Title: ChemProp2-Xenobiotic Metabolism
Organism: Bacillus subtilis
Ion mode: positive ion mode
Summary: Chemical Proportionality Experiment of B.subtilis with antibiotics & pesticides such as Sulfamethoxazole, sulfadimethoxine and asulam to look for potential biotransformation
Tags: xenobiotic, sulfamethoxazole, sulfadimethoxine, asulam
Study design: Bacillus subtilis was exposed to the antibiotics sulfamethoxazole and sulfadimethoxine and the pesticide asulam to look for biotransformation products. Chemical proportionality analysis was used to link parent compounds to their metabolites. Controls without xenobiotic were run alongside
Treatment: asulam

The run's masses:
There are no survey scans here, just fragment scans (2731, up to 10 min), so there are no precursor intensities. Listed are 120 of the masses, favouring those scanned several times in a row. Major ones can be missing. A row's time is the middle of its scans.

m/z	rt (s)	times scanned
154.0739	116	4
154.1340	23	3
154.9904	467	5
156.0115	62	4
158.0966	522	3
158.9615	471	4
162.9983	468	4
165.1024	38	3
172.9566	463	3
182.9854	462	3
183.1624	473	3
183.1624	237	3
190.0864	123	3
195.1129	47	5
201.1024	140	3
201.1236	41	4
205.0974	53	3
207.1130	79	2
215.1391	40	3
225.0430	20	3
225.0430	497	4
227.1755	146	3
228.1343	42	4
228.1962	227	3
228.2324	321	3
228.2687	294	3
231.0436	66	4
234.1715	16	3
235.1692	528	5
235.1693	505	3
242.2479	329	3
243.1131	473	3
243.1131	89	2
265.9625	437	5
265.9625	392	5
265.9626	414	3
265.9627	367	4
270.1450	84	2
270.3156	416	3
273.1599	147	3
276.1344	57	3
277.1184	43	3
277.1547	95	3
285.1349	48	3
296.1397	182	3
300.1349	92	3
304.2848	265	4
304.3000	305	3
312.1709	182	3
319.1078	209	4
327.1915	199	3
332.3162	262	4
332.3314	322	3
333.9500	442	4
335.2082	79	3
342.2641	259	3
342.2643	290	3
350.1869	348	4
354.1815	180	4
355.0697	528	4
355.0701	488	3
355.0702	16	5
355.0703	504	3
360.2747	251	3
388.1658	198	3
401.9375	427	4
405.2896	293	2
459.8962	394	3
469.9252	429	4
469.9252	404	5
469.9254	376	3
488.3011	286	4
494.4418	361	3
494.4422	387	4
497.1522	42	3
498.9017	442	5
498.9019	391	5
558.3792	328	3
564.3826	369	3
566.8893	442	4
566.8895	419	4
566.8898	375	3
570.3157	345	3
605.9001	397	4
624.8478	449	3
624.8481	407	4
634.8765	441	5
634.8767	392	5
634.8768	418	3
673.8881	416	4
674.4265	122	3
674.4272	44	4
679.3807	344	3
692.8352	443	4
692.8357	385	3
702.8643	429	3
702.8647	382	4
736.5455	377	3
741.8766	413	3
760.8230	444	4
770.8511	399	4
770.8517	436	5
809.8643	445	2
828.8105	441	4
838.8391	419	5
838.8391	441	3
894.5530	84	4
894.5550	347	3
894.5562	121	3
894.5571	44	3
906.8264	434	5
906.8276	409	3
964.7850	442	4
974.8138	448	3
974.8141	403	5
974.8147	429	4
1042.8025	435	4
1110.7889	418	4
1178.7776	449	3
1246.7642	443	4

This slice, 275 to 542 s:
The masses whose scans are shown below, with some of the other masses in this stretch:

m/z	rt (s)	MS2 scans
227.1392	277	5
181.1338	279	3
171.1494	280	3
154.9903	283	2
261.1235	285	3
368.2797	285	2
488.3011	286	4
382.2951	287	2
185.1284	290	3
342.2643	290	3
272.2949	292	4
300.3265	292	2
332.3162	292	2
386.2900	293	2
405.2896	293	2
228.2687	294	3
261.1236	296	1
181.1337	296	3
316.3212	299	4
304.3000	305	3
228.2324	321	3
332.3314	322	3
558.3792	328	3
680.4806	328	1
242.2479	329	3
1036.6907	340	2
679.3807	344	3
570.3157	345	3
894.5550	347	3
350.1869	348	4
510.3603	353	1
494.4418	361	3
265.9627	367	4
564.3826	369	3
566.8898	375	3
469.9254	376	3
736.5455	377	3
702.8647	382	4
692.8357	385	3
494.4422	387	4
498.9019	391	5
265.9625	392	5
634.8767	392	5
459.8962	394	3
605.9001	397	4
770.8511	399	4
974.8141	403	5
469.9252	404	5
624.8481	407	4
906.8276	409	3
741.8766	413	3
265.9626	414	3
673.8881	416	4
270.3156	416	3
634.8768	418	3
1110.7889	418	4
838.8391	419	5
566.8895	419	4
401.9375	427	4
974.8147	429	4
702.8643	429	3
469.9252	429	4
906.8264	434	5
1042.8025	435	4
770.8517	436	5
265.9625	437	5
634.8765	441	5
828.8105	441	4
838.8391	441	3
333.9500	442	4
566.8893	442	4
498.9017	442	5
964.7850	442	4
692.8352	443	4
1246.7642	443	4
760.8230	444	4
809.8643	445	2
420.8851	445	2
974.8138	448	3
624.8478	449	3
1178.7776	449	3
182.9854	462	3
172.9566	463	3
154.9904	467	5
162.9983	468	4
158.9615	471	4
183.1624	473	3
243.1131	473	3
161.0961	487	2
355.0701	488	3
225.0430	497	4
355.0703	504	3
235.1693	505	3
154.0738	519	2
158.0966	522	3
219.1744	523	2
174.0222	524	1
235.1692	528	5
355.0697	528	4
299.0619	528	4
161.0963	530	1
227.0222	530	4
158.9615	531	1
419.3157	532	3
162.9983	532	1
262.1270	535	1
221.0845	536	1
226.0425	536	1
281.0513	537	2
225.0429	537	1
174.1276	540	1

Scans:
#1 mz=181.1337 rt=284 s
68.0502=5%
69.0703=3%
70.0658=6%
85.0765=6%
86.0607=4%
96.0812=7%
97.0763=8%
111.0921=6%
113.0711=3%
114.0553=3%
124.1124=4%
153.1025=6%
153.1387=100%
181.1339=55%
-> Ion formula C10H17N2O+; adduct and structure open. Confidence 1.00.
Peak assignments:
- 181.1339: precursor
- 153.1387: C9H17N2+ (loss of CO)
- 153.1025: C8H13N2O+ (loss of C2H4)
- 124.1124: C8H14N+ (loss of C2H3NO)
- 111.0921: C6H11N2+ (loss of C4H6O)
- 97.0763: C5H9N2+ (loss of C5H8O)
- 96.0812: C6H10N+ (loss of C4H7NO)
- 85.0765: C4H9N2+ (loss of C6H8O)
- 70.0658: C4H8N+
- 68.0502: C4H6N+

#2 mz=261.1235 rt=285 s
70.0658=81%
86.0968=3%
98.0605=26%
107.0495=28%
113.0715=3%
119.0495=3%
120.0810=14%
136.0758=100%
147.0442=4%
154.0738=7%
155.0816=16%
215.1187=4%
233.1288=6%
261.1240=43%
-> cyclo(tyrosyl-prolyl), C14H16N2O3, [M+H]+, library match (level 2). SMILES O=C1C(Cc2ccc(O)cc2)N=C(O)C2CCCN12.
Peak assignments:
- 261.1240: precursor
- 233.1288: C13H17N2O2+ (loss of CO)
- 155.0816: C7H11N2O2+ (*C1N=C(O)C2CCCN2C1=O)
- 147.0442: C9H7O2+
- 136.0758: C8H10NO+ tyrosine immonium
- 119.0495: C8H7O+
- 113.0715: C5H9N2O+
- 107.0495: C7H7O+ hydroxybenzyl
- 98.0605: C5H8NO+
- 70.0658: C4H8N+ pyrrolinium (proline/pyrrolidine immonium)

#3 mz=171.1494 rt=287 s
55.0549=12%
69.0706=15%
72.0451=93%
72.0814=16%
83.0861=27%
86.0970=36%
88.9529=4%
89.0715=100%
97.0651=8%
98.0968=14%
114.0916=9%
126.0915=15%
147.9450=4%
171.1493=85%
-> Likely formula C9H18N2O ([M+H]+, ion C9H19N2O+). Confidence 0.94.
Structure candidates for C9H18N2O [M+H]+, most likely first:
- 3-Cyclohexyl-1,1-dimethylurea, CN(C)C(=O)NC1CCCCC1, p=0.24
- something else, p=0.76
Peak assignments:
- 171.1493: precursor
- 126.0915: C7H12NO+ (loss of C2H7N)
- 114.0916: C6H12NO+ (loss of C3H7N)
- 98.0968: C6H12N+ (loss of C3H7NO)
- 97.0651: C6H9O+ (loss of C3H10N2)
- 89.0715: C3H9N2O+ (loss of C6H10)
- 86.0970: C5H12N+ (loss of C4H7NO)
- 83.0861: C6H11+ (loss of C3H8N2O)
- 72.0814: C4H10N+ (loss of C5H9NO)
- 72.0451: C3H6NO+ (loss of C6H13N)
- 69.0706: C5H9+
- 55.0549: C4H7+

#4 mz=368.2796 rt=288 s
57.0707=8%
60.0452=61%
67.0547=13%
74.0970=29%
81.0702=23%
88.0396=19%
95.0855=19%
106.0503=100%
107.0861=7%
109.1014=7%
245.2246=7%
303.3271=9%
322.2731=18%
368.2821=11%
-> Ion formula C21H38NO4+; adduct and structure open. Confidence 1.00.
Peak assignments:
- 368.2821: precursor
- 109.1014: C8H13+
- 107.0861: C8H11+
- 106.0503: C3H8NO3+
- 95.0855: C7H11+
- 88.0396: C3H6NO2+
- 81.0702: C6H9+
- 74.0970: C4H12N+
- 67.0547: C5H7+
- 60.0452: C2H6NO+
- 57.0707: C4H9+

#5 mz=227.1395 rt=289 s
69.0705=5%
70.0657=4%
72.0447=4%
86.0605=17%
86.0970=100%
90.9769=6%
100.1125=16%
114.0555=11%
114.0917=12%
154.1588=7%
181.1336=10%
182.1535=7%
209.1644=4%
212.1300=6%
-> Likely formula C11H18N2O3 ([M+H]+, ion C11H19N2O3+). Confidence 0.82.
Structure candidates for C11H18N2O3 [M+H]+, most likely first:
- cyclo(L-Leu-L-4-Hyp), CC(C)CC1NC(=O)C2CC(O)CN2C1=O, p=0.15
- CC(C)CC1NC(=O)C2C(O)CCN2C1=O, p=0.11
- CCC(C)C1NC(=O)C2CC(O)CN2C1=O, p=0.06
- CCC(C)C1NC(=O)C2C(O)CCN2C1=O, p=0.04
- CC(C)CC1N=C(O)C2CCC(O)N2C1=O, p=0.03
- something else, p=0.61
Peak assignments:
- 181.1336: C10H17N2O+ (loss of CH2O2)
- 114.0917: C6H12NO+
- 114.0555: C5H8NO2+
- 100.1125: C6H14N+
- 86.0970: C5H12N+
- 86.0605: C4H8NO+
- 72.0447: C3H6NO+
- 70.0657: C4H8N+
- 69.0705: C5H9+

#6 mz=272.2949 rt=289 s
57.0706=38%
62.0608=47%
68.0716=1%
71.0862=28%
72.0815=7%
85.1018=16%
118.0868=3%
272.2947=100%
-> Likely formula C17H37NO ([M+H]+, ion C17H38NO+). Confidence 0.99.
Structure candidates for C17H37NO [M+H]+, most likely first:
- CCCCCCCCCCCCCC(C)NCCO (in silico), p=0.12
- 2-pentadecoxyethanamine, CCCCCCCCCCCCCCCOCCN, p=0.10
- something else, p=0.78
Peak assignments:
- 272.2947: precursor
- 85.1018: C6H13+
- 72.0815: C4H10N+
- 71.0862: C5H11+
- 62.0608: C2H8NO+
- 57.0706: C4H9+

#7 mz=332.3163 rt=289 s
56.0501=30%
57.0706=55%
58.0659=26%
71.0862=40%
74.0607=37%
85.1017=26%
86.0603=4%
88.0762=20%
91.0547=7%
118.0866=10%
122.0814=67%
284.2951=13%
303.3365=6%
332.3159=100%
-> Ion formula C19H42NO3+; adduct and structure open. Confidence 0.95.
Structure candidates for C19H42NO3 [M]+, most likely first:
- CCCCCCCCCCCCCCC[N+](O)(CCO)CCO (in silico), p=0.15
- something else, p=0.85
Peak assignments:
- 332.3159: precursor
- 284.2951: C18H38NO+ (loss of CH4O2)
- 122.0814: C4H12NO3+
- 118.0866: C5H12NO2+
- 91.0547: C7H7+
- 88.0762: C4H10NO+
- 86.0603: C4H8NO+
- 85.1017: C6H13+
- 74.0607: C3H8NO+
- 71.0862: C5H11+
- 58.0659: C3H8N+
- 57.0706: C4H9+
- 56.0501: C3H6N+

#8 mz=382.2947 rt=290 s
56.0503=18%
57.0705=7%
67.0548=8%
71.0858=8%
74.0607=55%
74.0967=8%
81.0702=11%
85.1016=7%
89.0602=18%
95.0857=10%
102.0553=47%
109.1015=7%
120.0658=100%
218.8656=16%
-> Best ion formula, uncertain: C22H40NO4+. Confidence 0.73.
Peak assignments:
- 120.0658: C4H10NO3+
- 109.1015: C8H13+
- 102.0553: C4H8NO2+
- 95.0857: C7H11+
- 85.1016: C6H13+
- 81.0702: C6H9+
- 74.0967: C4H12N+
- 74.0607: C3H8NO+
- 71.0858: C5H11+
- 67.0548: C5H7+
- 57.0705: C4H9+
- 56.0503: C3H6N+

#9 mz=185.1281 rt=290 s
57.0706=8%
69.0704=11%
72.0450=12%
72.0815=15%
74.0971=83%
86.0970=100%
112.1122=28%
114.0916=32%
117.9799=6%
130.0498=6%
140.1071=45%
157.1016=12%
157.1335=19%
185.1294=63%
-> Ion formula C9H17N2O2+; adduct and structure open. Confidence 1.00.
Structure candidates for C9H16N2O2 [M+H]+, most likely first:
- 3-methyl-6-(2-methylpropyl)piperazine-2,5-dione, CC(C)CC1NC(=O)C(C)NC1=O, p=0.16
- 3-[(2S)-Butan-2-yl]-6-methylpiperazine-2,5-dione, CCC(C)C1NC(=O)C(C)NC1=O, p=0.08
- something else, p=0.76
Peak assignments:
- 185.1294: precursor
- 157.1335: C8H17N2O+ (loss of CO)
- 140.1071: C8H14NO+ (loss of CH3NO)
- 114.0916: C6H12NO+ (loss of C3H5NO)
- 112.1122: C7H14N+ (loss of C2H3NO2)
- 86.0970: C5H12N+ (loss of C4H5NO2)
- 74.0971: C4H12N+
- 72.0815: C4H10N+
- 72.0450: C3H6NO+
- 69.0704: C5H9+
- 57.0706: C4H9+

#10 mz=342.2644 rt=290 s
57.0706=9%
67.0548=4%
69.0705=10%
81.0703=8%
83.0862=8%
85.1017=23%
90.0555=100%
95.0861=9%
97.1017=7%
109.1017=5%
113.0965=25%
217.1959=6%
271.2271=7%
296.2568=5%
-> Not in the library, but it fragments like FA 16:2 amide of alanine offset by +18.0106 = +H2O. That gives C19H36NO4+. Reads as water added: a hydrated form, or a less dehydrated ion of the same compound. Treat the relationship as a lead only.
Peak assignments:
- 217.1959: C16H25+
- 113.0965: C7H13O+
- 109.1017: C8H13+
- 97.1017: C7H13+
- 95.0861: C7H11+
- 90.0555: C3H8NO2+
- 83.0862: C6H11+
- 81.0703: C6H9+
- 69.0705: C5H9+
- 67.0548: C5H7+
- 57.0706: C4H9+

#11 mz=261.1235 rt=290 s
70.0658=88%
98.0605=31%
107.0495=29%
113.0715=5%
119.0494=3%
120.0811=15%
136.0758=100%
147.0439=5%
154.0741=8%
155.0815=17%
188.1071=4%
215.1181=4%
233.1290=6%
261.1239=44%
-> Putatively cyclo(tyrosyl-prolyl) (C14H16N2O3, [M+H]+): O=C1C(Cc2ccc(O)cc2)N=C(O)C2CCCN12.
Peak assignments:
- 261.1239: precursor
- 233.1290: C13H17N2O2+ (loss of CO)
- 188.1071: C12H14NO+ (loss of C2H3NO2)
- 155.0815: C7H11N2O2+ (*C1N=C(O)C2CCCN2C1=O)
- 147.0439: C9H7O2+
- 136.0758: C8H10NO+ tyrosine immonium
- 119.0494: C8H7O+
- 113.0715: C5H9N2O+
- 107.0495: C7H7O+ hydroxybenzyl
- 98.0605: C5H8NO+
- 70.0658: C4H8N+ pyrrolinium (proline/pyrrolidine immonium)

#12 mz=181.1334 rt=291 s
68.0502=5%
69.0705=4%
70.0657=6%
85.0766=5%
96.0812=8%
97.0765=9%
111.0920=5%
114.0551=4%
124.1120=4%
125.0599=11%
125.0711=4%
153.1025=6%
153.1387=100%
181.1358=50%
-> Ion formula C10H17N2O+; adduct and structure open. Confidence 1.00.
Peak assignments:
- 181.1358: precursor
- 153.1387: C9H17N2+ (loss of CO)
- 153.1025: C8H13N2O+ (loss of C2H4)
- 111.0920: C6H11N2+ (loss of C4H6O)
- 97.0765: C5H9N2+ (loss of C5H8O)
- 96.0812: C6H10N+ (loss of C4H7NO)
- 85.0766: C4H9N2+ (loss of C6H8O)
- 70.0657: C4H8N+
- 68.0502: C4H6N+

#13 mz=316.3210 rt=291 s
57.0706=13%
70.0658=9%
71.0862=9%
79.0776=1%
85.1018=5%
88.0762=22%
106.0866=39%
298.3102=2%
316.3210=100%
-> Ion formula C19H42NO2+; adduct and structure open. Confidence 1.00.
Peak assignments:
- 316.3210: precursor
- 85.1018: C6H13+
- 71.0862: C5H11+
- 57.0706: C4H9+

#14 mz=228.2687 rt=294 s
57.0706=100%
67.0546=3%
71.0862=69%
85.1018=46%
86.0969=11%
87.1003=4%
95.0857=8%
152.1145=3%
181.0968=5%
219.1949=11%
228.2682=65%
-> Ion formula C15H34N+; adduct and structure open. Confidence 1.00.
Peak assignments:
- 228.2682: precursor
- 86.0969: C5H12N+
- 85.1018: C6H13+
- 71.0862: C5H11+
- 57.0706: C4H9+

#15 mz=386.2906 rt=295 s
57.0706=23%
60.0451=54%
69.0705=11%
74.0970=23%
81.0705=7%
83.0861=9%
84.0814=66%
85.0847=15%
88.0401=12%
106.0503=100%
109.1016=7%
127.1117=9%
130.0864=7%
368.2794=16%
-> Likely formula C21H39NO5 ([M+H]+, ion C21H40NO5+). Confidence 0.96. Class: Carboxylic acids and derivatives.
Peak assignments:
- 368.2794: C21H38NO4+ (loss of H2O)
- 130.0864: C6H12NO2+
- 127.1117: C8H15O+
- 109.1016: C8H13+
- 106.0503: C3H8NO3+
- 88.0401: C3H6NO2+
- 84.0814: C5H10N+
- 83.0861: C6H11+
- 81.0705: C6H9+
- 74.0970: C4H12N+
- 69.0705: C5H9+
- 60.0451: C2H6NO+
- 57.0706: C4H9+

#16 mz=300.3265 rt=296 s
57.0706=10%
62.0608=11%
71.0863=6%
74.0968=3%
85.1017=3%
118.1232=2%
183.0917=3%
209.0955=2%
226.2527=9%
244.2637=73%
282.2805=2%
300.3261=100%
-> Likely formula C19H41NO ([M+H]+, ion C19H42NO+). Confidence 0.93.
Peak assignments:
- 300.3261: precursor
- 244.2637: C15H34NO+ (loss of C4H8)
- 226.2527: C15H32N+ (loss of C4H10O)
- 85.1017: C6H13+
- 71.0863: C5H11+
- 62.0608: C2H8NO+
- 57.0706: C4H9+

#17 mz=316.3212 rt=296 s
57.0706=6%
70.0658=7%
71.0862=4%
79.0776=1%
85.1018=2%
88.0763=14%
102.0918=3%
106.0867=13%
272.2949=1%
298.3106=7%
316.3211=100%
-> Ion formula C19H42NO2+; adduct and structure open. Confidence 1.00.
Peak assignments:
- 316.3211: precursor
- 298.3106: C19H40NO+ (loss of H2O)
- 272.2949: C17H38NO+ (loss of C2H4O)
- 85.1018: C6H13+
- 71.0862: C5H11+
- 57.0706: C4H9+

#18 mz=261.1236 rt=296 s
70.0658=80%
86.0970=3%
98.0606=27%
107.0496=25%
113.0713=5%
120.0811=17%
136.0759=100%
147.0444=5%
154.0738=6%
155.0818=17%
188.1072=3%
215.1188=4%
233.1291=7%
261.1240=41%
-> [M+H]+ of cyclo(tyrosyl-prolyl) (C14H16N2O3); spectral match. C(c1ccc(O)cc1)C1N=C(O)C2CCCN2C1=O.
Peak assignments:
- 261.1240: precursor
- 233.1291: C13H17N2O2+ (loss of CO)
- 188.1072: C12H14NO+ (loss of C2H3NO2)
- 155.0818: C7H11N2O2+ (*C1N=C(O)C2CCCN2C1=O)
- 147.0444: C9H7O2+
- 136.0759: C8H10NO+ tyrosine immonium
- 113.0713: C5H9N2O+
- 107.0496: C7H7O+ hydroxybenzyl
- 98.0606: C5H8NO+
- 70.0658: C4H8N+ pyrrolinium (proline/pyrrolidine immonium)

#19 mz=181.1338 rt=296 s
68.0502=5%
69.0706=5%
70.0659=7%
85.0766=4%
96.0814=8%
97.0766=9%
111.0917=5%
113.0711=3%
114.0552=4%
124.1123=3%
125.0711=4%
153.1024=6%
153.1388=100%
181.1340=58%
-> Ion formula C10H17N2O+; adduct and structure open. Confidence 1.00.
Peak assignments:
- 181.1340: precursor
- 153.1388: C9H17N2+ (loss of CO)
- 153.1024: C8H13N2O+ (loss of C2H4)
- 125.0711: C6H9N2O+ (loss of C4H8)
- 111.0917: C6H11N2+ (loss of C4H6O)
- 97.0766: C5H9N2+ (loss of C5H8O)
- 96.0814: C6H10N+ (loss of C4H7NO)
- 85.0766: C4H9N2+ (loss of C6H8O)
- 70.0659: C4H8N+
- 69.0706: C5H9+
- 68.0502: C4H6N+

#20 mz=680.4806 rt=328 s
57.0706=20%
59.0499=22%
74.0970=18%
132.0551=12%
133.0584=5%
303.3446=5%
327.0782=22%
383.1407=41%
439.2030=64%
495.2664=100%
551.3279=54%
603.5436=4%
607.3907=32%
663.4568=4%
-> Likely Tris(2,4-di-tert-butylphenyl)phosphate, CC(C)(C)c1ccc(OP(=O)(Oc2ccc(C(C)(C)C)cc2C(C)(C)C)Oc2ccc(C(C)(C)C)cc2C(C)(C)C)c(C(C)(C)C)c1 (C42H63O4P, [M+NH4]+). Confidence 0.82. Class: Organic phosphoric acids and derivatives.
Structure candidates for C42H63O4P [M+NH4]+, most likely first:
- Tris(2,4-di-tert-butylphenyl)phosphate, CC(C)(C)c1ccc(OP(=O)(Oc2ccc(C(C)(C)C)cc2C(C)(C)C)Oc2ccc(C(C)(C)C)cc2C(C)(C)C)c(C(C)(C)C)c1, p=0.82
- something else, p=0.18
Peak assignments:
- 663.4568: C42H64O4P+ (loss of NH3)
- 495.2664: C30H40O4P+
- 383.1407: C22H24O4P+
- 327.0782: C18H16O4P+
- 59.0499: C3H7O+
- 57.0706: C4H9+ (*C(C)(C)C)

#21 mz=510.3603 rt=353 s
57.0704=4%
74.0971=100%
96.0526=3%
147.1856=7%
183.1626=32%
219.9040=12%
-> Low-mass fragments fit 74.0971 C4H12N+. Ranked ion formulas (unconfirmed): C29H52NO4S+, score 0.25.

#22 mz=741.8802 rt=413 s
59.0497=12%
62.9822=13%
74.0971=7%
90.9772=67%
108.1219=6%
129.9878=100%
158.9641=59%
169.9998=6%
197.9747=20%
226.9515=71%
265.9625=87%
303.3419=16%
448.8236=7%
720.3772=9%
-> Low-mass fragments fit 74.0971 C4H12N+, 59.0497 C3H7O+.

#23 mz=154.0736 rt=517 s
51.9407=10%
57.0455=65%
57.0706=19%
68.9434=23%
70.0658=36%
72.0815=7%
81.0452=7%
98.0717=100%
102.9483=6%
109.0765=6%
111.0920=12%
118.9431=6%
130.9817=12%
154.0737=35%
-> Low-mass fragments fit 109.0765 C6H9N2+, 98.0717 C4H8N3+, 81.0452 C4H5N2+.

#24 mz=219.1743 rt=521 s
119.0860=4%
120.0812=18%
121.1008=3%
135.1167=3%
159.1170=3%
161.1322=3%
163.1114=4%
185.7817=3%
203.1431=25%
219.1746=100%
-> Losses from the precursor: C4H8 to 163.1114. Low-mass fragments fit 159.1170 C12H15+, 135.1167 C10H15+, 119.0860 C9H11+.

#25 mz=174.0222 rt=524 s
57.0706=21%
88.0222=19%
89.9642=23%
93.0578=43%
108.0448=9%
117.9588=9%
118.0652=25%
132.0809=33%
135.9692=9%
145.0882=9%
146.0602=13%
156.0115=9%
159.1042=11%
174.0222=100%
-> Best ion formula, uncertain: C6H8NO3S+. This spectrum alone may not be enough to confirm it.

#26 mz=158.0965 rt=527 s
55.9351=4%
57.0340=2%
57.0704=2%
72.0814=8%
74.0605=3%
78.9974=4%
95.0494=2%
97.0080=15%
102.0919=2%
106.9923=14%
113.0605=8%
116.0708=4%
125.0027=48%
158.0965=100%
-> Unknown.

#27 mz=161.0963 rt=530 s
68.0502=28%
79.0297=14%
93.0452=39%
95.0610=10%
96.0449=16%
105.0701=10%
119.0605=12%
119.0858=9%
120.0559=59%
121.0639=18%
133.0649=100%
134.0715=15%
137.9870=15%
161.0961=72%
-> Best ion formula, uncertain: C11H13O+.

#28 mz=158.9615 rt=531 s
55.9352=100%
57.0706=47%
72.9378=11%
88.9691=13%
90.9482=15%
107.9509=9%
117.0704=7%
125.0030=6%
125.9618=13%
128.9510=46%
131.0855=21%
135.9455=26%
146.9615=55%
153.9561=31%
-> Likely salt cluster ion. Confidence 0.80.

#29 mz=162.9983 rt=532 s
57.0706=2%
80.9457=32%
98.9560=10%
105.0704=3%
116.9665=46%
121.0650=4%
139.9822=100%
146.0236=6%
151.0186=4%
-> Likely inorganic or metal-containing ion. Confidence 0.80.

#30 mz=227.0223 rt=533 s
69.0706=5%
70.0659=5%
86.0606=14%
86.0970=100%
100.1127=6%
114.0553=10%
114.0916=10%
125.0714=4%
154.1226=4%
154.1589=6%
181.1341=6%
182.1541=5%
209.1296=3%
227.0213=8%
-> Likely inorganic or metal-containing ion. This scan alone may not settle the call. Confidence 0.78.

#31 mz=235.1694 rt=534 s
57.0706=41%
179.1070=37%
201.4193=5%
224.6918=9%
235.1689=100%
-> [M+H]+ of C15H22O2; best candidate, uncertain: 3,5-Ditert-butyl-4-hydroxybenzaldehyde, CC(C)(C)c1cc(C=O)cc(C(C)(C)C)c1O. Confidence 0.59.
Structure candidates for C15H22O2 [M+H]+, most likely first:
- 3,5-Ditert-butyl-4-hydroxybenzaldehyde, CC(C)(C)c1cc(C=O)cc(C(C)(C)C)c1O, p=0.59
- 3,5-Di-tert-butylsalicylaldehyde, CC(C)(C)c1cc(C=O)c(O)c(C(C)(C)C)c1, p=0.06
- something else, p=0.35
Peak assignments:
- 235.1689: precursor
- 179.1070: C11H15O2+ (loss of C4H8)
- 57.0706: C4H9+

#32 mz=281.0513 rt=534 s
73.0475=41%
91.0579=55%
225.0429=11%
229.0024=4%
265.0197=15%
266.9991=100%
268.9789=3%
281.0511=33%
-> Likely siloxane background ion. Confidence 0.95.

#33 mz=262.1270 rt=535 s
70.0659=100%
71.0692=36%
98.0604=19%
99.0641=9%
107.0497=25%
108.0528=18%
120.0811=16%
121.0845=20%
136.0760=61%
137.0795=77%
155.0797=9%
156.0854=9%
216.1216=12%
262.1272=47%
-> Losses from the precursor: CH2O2 to 216.1216. Low-mass fragments fit 136.0760 C8H10NO+, 120.0811 C8H10N+, 107.0497 C7H7O+, 98.0604 C5H8NO+. Commonly read as 136.0760 (tyrosine immonium), 120.0811 (phenylalanine immonium), though other structures fit.

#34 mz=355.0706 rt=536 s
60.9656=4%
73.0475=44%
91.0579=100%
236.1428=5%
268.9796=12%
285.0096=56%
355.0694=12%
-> Likely siloxane background ion. Confidence 0.95.

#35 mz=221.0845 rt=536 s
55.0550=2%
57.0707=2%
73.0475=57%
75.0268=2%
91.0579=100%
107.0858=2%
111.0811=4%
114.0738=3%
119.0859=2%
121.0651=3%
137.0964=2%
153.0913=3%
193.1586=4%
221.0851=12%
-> Likely metal adduct ion. This scan alone may not settle the call. Confidence 0.95.

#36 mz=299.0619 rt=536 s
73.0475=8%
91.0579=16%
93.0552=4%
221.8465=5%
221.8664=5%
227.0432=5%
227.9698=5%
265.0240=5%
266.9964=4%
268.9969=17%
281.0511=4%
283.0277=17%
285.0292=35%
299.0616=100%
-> Likely metal adduct ion. Confidence 0.52.

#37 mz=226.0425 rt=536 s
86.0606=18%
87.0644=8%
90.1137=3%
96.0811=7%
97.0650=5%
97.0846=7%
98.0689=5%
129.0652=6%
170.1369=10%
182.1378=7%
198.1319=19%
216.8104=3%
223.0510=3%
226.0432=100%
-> Not annotated.

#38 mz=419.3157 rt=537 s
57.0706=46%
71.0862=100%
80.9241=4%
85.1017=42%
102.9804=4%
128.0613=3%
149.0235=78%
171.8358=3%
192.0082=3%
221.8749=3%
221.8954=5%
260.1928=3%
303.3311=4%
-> Likely formula C26H42O4 ([M+H]+, ion C26H43O4+). Confidence 0.97.
Peak assignments:
- 149.0235: C8H5O3+
- 85.1017: C6H13+
- 71.0862: C5H11+
- 57.0706: C4H9+

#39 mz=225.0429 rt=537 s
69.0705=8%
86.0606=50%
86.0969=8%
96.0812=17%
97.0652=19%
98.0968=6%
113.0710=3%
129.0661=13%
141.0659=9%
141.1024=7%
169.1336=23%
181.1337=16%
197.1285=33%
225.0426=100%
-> Low-mass fragments fit 113.0710 C5H9N2O+, 97.0652 C6H9O+, 86.0606 C4H8NO+.

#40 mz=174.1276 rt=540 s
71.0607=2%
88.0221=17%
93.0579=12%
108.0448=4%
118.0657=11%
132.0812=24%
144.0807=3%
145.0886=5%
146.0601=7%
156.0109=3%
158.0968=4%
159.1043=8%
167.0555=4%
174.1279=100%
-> [M+H]+ of C12H15N; a weak lead is 2,2,4-Trimethyl-1,2-dihydroquinoline, CC1=CC(C)(C)Nc2ccccc21 or something close to it. Confidence 0.68.
Structure candidates for C12H15N [M+H]+, most likely first:
- 2,2,4-Trimethyl-1,2-dihydroquinoline, CC1=CC(C)(C)Nc2ccccc21, p=0.40
- something else, p=0.60
Peak assignments:
- 174.1279: precursor
- 159.1043: C11H13N+•
- 158.0968: C11H12N+ (loss of CH4)
- 145.0886: C10H11N+•
- 144.0807: C10H10N+ (loss of C2H6)
- 132.0812: C9H10N+ (loss of C3H6)
- 118.0657: C8H8N+ (loss of C4H8)
- 93.0579: C6H7N+•

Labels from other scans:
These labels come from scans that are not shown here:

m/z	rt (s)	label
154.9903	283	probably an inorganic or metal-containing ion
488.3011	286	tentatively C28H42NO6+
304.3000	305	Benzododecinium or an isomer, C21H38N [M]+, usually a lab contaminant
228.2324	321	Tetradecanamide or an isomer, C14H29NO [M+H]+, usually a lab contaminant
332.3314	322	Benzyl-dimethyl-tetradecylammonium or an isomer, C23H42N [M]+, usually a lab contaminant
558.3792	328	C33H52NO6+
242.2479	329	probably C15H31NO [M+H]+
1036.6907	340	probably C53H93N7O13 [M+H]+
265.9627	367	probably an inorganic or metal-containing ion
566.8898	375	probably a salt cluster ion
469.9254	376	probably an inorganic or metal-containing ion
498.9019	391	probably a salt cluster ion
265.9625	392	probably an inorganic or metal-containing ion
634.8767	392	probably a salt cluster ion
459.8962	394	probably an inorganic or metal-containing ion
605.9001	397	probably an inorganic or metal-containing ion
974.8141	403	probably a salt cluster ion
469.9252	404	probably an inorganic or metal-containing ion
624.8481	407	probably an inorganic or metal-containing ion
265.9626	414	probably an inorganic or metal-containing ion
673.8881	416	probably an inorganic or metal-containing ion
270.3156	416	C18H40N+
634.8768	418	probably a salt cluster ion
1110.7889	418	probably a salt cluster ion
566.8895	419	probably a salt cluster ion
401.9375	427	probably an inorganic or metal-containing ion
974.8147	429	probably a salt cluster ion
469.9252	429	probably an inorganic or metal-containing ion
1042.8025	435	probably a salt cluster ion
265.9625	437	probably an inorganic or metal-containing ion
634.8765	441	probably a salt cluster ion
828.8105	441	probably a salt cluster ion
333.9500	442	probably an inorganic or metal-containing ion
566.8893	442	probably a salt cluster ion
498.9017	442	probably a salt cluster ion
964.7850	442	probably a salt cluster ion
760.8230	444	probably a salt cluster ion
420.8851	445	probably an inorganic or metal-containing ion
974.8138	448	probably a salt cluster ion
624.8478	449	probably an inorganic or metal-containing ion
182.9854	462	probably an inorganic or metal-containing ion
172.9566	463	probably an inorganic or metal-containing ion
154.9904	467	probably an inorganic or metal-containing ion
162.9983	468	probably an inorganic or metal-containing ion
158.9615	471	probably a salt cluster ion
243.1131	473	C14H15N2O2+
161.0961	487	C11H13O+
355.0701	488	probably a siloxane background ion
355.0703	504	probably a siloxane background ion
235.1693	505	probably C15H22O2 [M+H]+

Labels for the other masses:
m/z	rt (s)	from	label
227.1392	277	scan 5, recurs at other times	probably C11H18N2O3 [M+H]+ (perhaps background, or a peak's tail)
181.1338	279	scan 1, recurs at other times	C10H17N2O+ (perhaps background, or a peak's tail)
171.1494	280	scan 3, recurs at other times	probably C9H18N2O [M+H]+ (perhaps background, or a peak's tail)
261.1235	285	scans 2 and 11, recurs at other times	putatively cyclo(tyrosyl-prolyl), C14H16N2O3 [M+H]+ (perhaps background, or a peak's tail)
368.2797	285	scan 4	C21H38NO4+
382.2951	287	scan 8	tentatively C22H40NO4+
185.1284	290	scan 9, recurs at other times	C9H17N2O2+ (perhaps background, or a peak's tail)
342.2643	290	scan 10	C19H36NO4+
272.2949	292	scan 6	probably C17H37NO [M+H]+
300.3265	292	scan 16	probably C19H41NO [M+H]+
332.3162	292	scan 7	C19H42NO3+
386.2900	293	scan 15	probably C21H39NO5 [M+H]+
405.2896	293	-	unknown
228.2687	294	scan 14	C15H34N+
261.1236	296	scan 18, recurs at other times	putatively cyclo(tyrosyl-prolyl), C14H16N2O3 [M+H]+ (perhaps background, or a peak's tail)
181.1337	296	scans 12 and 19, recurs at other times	C10H17N2O+ (perhaps background, or a peak's tail)
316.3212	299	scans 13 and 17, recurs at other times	C19H42NO2+ (perhaps background, or a peak's tail)
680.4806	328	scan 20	likely Tris(2,4-di-tert-butylphenyl)phosphate, C42H63O4P [M+NH4]+, usually a lab contaminant
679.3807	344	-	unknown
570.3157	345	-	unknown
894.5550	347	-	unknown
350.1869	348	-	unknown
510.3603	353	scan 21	unknown
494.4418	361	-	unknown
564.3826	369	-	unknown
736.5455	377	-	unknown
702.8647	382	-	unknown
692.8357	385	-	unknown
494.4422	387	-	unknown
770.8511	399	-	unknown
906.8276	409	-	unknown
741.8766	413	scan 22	unknown
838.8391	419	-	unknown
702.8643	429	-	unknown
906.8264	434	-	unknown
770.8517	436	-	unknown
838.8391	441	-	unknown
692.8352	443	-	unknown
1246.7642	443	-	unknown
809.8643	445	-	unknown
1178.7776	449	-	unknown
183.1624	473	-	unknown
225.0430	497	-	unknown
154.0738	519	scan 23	unknown
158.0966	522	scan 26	unknown
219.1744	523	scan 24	unknown
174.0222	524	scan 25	tentatively C6H8NO3S+
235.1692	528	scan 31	tentatively 3,5-Ditert-butyl-4-hydroxybenzaldehyde, C15H22O2 [M+H]+, usually a lab contaminant
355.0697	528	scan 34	probably a siloxane background ion
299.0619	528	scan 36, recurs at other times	probably a metal adduct ion (perhaps background, or a peak's tail)
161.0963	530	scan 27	tentatively C11H13O+
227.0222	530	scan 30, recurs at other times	probably an inorganic or metal-containing ion (perhaps background, or a peak's tail)
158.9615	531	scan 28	probably a salt cluster ion
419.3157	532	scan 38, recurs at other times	probably C26H42O4 [M+H]+ (perhaps background, or a peak's tail)
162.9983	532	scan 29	probably an inorganic or metal-containing ion
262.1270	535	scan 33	unknown
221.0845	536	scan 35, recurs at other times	probably a metal adduct ion (perhaps background, or a peak's tail)
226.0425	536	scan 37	unknown
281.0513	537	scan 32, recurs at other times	probably a siloxane background ion (perhaps background, or a peak's tail)
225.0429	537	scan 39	unknown
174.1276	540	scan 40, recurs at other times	tentatively 2,2,4-Trimethyl-1,2-dihydroquinoline or an isomer, C12H15N [M+H]+, usually a lab contaminant (perhaps background, or a peak's tail)